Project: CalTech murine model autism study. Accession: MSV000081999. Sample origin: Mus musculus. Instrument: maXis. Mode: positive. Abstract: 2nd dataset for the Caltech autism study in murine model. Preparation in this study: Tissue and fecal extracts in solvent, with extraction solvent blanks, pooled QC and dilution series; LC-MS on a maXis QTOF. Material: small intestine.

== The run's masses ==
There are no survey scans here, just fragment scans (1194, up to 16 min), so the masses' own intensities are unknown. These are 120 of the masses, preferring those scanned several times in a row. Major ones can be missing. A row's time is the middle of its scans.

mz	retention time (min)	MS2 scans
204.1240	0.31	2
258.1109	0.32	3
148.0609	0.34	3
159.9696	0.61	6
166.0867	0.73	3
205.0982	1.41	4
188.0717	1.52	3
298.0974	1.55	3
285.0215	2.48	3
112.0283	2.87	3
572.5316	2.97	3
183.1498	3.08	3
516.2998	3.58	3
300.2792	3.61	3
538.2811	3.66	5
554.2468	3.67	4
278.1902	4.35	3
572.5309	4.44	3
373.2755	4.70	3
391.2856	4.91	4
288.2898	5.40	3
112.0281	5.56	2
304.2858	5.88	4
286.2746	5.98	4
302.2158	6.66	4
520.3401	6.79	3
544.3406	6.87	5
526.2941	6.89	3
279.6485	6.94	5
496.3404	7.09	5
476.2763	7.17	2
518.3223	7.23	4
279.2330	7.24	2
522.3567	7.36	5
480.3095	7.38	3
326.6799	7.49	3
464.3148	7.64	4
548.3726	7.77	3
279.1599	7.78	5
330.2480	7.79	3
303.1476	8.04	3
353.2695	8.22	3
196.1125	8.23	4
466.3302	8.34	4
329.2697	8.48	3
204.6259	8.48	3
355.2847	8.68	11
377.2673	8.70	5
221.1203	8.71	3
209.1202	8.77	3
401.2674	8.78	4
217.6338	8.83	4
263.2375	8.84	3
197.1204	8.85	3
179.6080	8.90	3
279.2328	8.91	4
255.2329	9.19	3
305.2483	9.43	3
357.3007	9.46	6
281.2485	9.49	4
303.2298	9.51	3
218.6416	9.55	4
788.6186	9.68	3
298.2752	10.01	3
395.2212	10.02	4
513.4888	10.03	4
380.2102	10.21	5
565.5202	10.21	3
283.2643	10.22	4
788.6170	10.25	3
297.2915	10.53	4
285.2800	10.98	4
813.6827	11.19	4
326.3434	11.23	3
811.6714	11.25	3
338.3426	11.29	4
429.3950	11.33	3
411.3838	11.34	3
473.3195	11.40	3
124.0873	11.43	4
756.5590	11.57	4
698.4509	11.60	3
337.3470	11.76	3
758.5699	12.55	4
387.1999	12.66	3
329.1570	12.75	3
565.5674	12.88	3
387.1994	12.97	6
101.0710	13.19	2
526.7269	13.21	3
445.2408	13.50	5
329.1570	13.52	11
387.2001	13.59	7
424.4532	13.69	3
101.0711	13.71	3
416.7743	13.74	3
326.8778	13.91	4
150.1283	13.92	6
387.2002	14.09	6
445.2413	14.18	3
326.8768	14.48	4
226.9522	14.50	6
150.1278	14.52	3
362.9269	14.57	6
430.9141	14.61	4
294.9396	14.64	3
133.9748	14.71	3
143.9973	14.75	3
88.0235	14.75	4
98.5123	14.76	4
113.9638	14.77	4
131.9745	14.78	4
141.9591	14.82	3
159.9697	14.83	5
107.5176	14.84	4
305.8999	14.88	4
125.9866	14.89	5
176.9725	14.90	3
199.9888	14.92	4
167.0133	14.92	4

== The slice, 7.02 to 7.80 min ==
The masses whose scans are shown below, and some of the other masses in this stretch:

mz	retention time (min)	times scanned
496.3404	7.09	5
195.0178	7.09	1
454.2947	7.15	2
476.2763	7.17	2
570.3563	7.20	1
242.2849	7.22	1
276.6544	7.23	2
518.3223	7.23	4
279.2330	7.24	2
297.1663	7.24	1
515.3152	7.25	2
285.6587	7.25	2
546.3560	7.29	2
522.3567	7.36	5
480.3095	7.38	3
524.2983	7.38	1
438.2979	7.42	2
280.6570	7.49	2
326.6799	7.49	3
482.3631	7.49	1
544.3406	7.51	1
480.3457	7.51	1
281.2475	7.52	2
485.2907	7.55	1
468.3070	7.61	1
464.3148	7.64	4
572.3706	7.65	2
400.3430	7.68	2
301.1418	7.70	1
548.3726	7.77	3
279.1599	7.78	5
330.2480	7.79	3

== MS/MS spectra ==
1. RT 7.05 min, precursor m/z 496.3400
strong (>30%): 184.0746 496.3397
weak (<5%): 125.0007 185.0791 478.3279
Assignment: Ion formula C24H51NO7P+; adduct and structure open. Estimated probability 0.99. Likely class: Glycerophospholipids.

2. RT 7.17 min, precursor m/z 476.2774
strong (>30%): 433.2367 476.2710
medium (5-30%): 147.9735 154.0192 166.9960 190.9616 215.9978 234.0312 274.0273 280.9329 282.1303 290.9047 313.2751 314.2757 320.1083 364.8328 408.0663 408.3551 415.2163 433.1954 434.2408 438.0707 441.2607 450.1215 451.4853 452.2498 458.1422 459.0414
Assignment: Best ion formula, uncertain: C21H44NNaO7P+.

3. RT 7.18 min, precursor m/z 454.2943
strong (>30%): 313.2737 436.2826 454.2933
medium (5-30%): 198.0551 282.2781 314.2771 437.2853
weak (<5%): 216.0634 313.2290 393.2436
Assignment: LPE 16:0, C21H44NO7P, [M+H]+; lysophosphatidylethanolamine by its class-specific fragments. The spectrum gives chain length, not branching or attachment site.
Peak assignments: m/z 454.2933 precursor; m/z 436.2826 C21H43NO6P+ (loss of H2O); m/z 313.2737 C19H37O3+; m/z 282.2781 C18H36NO+

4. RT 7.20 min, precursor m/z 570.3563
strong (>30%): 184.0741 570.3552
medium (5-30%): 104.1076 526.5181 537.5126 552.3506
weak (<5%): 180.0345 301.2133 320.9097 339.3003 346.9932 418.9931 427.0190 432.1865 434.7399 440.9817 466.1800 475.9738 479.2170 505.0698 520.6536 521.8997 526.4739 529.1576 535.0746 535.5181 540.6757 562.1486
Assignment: LPC 22:5, C30H52NO7P, [M+H]+; lysophosphatidylcholine by its class-specific fragments.
Peak assignments: m/z 570.3552 precursor; m/z 104.1076 C5H14NO+

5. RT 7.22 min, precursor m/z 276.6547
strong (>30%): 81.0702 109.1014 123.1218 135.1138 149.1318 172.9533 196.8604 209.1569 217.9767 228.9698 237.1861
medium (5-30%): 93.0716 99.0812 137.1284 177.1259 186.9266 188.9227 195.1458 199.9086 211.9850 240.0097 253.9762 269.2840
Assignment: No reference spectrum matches. No formula scored well.

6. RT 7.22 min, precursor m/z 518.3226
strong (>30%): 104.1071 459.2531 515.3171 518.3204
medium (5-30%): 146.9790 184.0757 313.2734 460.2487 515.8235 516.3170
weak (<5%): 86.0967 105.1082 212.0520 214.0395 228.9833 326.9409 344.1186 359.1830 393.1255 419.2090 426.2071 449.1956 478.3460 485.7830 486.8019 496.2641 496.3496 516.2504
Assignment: Ion formula C24H50NNaO7P+; adduct and structure open. A better scan would help confirm this.

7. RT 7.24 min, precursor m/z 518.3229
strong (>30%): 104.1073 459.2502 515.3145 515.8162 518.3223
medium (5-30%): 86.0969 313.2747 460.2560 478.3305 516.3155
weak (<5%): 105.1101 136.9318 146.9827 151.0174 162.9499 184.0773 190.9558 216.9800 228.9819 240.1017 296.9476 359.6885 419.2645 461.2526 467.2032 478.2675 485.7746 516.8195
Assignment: Probably LPC 16:0, C24H50NO7P, as [M+Na]+. Estimated probability 0.88.
Peak assignments: m/z 518.3223 precursor; m/z 478.3305 C24H49NO6P+ (loss of HNaO); m/z 459.2502 C21H41NaO7P+ (loss of C3H9N); m/z 313.2747 C19H37O3+; m/z 104.1073 C5H14NO+; m/z 86.0969 C5H12N+

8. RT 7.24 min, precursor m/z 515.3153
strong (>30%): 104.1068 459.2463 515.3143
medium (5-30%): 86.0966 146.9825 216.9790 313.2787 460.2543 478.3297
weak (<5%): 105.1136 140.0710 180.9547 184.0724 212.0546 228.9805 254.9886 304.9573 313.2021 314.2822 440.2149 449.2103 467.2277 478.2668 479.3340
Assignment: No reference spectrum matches. No formula scored well.

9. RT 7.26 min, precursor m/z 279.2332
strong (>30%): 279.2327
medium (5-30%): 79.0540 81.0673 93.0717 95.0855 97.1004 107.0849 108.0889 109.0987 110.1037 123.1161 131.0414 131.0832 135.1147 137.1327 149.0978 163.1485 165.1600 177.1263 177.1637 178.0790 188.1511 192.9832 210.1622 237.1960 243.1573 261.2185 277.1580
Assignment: Ion formula C18H31O2+; adduct and structure open.

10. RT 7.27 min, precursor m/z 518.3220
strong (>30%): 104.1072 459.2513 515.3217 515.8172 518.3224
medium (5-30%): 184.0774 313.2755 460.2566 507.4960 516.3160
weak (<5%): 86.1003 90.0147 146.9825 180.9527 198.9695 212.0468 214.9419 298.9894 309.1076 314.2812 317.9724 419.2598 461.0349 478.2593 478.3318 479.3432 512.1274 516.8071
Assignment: Ion formula C24H50NNaO7P+; adduct and structure open. A better scan would help confirm this.

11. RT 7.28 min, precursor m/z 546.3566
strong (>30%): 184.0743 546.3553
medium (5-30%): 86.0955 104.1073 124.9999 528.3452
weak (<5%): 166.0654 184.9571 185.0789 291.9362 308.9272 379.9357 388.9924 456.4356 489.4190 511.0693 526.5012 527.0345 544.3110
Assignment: Likely formula C28H52NO7P ([M+H]+, ion C28H53NO7P+). Estimated probability 0.93. Likely class: Glycerophospholipids.
Peak assignments: m/z 546.3553 precursor; m/z 528.3452 C28H51NO6P+ (loss of H2O); m/z 166.0654 C12H8N+; m/z 124.9999 C2H6O4P+; m/z 104.1073 C5H14NO+; m/z 86.0955 C5H12N+

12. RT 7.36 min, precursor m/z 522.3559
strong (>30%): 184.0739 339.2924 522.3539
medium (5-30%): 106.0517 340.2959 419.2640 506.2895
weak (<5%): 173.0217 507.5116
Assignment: Ion formula C26H53NO7P+; adduct and structure open. Estimated probability 0.99. Likely class: Glycerophospholipids.

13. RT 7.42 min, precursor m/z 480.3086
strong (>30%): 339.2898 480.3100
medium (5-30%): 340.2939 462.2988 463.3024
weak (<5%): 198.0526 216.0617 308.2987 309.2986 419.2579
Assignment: Level 3: LPE 18:1 | C23H46NO7P | [M+H]+. The chain is known only by its carbons and double bonds.
Peak assignments: m/z 480.3100 precursor; m/z 462.2988 C23H45NO6P+ (loss of H2O); m/z 419.2579 C21H40O6P+ (loss of C2H7NO); m/z 339.2898 C21H39O3+; m/z 216.0617 C5H15NO6P+; m/z 198.0526 C5H13NO5P+

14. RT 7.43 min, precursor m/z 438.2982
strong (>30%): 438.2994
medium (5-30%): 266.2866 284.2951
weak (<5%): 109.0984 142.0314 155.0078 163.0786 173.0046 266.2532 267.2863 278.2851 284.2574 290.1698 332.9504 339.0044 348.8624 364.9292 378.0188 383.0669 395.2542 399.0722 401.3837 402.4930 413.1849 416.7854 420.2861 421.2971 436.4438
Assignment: Ion formula C21H45NO6P+; adduct and structure open.

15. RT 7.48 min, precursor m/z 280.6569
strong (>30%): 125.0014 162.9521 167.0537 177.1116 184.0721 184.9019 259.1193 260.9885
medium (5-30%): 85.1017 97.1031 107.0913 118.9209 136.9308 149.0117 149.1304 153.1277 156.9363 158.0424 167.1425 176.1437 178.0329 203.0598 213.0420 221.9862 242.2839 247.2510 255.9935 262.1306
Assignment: Reads as inorganic or metal-containing ion. A better scan would help confirm this. Estimated probability 0.52.

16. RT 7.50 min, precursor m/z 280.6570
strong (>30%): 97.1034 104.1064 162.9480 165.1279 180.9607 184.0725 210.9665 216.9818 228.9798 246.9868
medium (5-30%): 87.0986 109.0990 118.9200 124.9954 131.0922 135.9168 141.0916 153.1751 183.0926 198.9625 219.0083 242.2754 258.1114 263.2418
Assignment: Reads as inorganic or metal-containing ion. A better scan would help confirm this. Estimated probability 0.54.

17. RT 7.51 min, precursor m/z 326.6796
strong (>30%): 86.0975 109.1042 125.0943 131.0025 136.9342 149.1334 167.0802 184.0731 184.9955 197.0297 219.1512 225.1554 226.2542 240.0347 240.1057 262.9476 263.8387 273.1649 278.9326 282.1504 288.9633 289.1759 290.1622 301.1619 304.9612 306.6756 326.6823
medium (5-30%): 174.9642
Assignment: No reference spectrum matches. No formula scored well.

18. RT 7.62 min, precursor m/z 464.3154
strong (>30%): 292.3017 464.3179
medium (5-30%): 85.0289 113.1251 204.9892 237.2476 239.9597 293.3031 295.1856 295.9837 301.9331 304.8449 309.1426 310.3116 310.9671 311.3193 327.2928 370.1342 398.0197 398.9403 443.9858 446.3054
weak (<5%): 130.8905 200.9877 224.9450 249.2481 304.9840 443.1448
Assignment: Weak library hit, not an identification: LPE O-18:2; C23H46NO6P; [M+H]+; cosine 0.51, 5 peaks. No formula scored well. Losses from the precursor: H2O to 446.3054.

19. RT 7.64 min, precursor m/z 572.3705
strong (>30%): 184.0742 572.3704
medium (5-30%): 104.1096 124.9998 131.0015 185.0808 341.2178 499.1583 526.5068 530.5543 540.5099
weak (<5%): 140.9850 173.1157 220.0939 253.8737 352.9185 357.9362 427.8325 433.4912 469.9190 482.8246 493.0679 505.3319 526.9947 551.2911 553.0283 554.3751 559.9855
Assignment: Ion formula C30H55NO7P+; adduct and structure open.

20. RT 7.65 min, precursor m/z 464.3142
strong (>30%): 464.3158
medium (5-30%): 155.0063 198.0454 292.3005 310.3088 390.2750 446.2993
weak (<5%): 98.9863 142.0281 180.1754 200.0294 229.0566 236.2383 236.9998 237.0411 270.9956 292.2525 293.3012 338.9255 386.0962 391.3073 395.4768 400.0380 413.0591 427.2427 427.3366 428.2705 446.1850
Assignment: A weak lead: LPE O-18:2, C23H46NO6P, [M+H]+.

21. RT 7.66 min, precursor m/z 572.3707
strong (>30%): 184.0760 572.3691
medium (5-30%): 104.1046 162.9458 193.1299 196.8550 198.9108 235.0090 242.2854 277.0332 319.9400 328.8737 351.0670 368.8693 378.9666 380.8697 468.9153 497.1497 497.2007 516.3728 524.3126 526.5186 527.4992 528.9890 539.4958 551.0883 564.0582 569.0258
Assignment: Best ion formula, uncertain: C30H55NO7P+.

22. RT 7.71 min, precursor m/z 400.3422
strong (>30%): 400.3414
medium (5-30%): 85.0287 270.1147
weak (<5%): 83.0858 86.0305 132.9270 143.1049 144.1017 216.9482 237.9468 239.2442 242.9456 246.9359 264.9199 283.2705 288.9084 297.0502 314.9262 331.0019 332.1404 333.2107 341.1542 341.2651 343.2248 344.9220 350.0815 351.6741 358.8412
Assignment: Lipid: CAR 16:0 (C23H45NO4, [M+H]+). Branching and the place of the chain on the backbone are not determined.
Peak assignments: m/z 400.3414 precursor; m/z 341.2651 C20H37O4+ (loss of C3H9N); m/z 144.1017 C7H14NO2+; m/z 85.0287 C4H5O2+; m/z 83.0858 C6H11+

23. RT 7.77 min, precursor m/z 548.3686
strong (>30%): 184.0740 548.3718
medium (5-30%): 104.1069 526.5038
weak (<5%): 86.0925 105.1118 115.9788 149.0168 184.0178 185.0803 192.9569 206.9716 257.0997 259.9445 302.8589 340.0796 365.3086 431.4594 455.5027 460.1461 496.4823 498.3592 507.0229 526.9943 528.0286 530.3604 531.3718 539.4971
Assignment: Fragments are those of a lysophosphatidylcholine. Mass fits LPC 20:2, C28H54NO7P, as [M+H]+. Double-bond position and branching are not determined.
Peak assignments: m/z 548.3718 precursor; m/z 530.3604 C28H53NO6P+ (loss of H2O); m/z 104.1069 C5H14NO+

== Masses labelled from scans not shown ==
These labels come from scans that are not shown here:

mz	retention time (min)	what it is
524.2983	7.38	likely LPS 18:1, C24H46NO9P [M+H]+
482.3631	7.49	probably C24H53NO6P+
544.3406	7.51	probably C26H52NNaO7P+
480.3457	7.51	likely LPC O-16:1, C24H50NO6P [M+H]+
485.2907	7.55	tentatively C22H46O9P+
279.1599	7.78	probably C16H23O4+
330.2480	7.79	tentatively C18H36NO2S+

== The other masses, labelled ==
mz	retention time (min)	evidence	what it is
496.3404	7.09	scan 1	C24H51NO7P+
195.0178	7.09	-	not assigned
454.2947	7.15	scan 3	LPE 16:0, C21H44NO7P [M+H]+
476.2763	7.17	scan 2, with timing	probably [M+Na]+ of the molecule that gives 454.2947 (LPE 16:0)
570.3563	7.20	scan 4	LPC 22:5, C30H52NO7P [M+H]+
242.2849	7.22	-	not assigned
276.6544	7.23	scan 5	not assigned
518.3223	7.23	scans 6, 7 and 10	likely LPC 16:0, C24H50NO7P [M+Na]+
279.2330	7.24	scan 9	probably C18H31O2+
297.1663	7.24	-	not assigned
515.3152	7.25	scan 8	not assigned
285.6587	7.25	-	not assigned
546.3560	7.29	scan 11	probably C28H52NO7P [M+H]+
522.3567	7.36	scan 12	C26H53NO7P+
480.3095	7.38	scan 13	LPE 18:1, C23H46NO7P [M+H]+
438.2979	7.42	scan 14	probably C21H45NO6P+
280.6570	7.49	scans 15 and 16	probably an inorganic or metal-containing ion
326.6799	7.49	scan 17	not assigned
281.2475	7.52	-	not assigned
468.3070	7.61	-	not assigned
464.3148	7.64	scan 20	tentatively LPE O-18:2, C23H46NO6P [M+H]+
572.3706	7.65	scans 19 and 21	probably C30H55NO7P+
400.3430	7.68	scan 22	CAR 16:0, C23H45NO4 [M+H]+
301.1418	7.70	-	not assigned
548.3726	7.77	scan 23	LPC 20:2, C28H54NO7P [M+H]+

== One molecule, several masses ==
- At 7.15 min, 2 masses probably come from one molecule, LPE 16:0 (C21H44NO7P): 454.2947 [M+H]+ and 476.2763 [M+Na]+.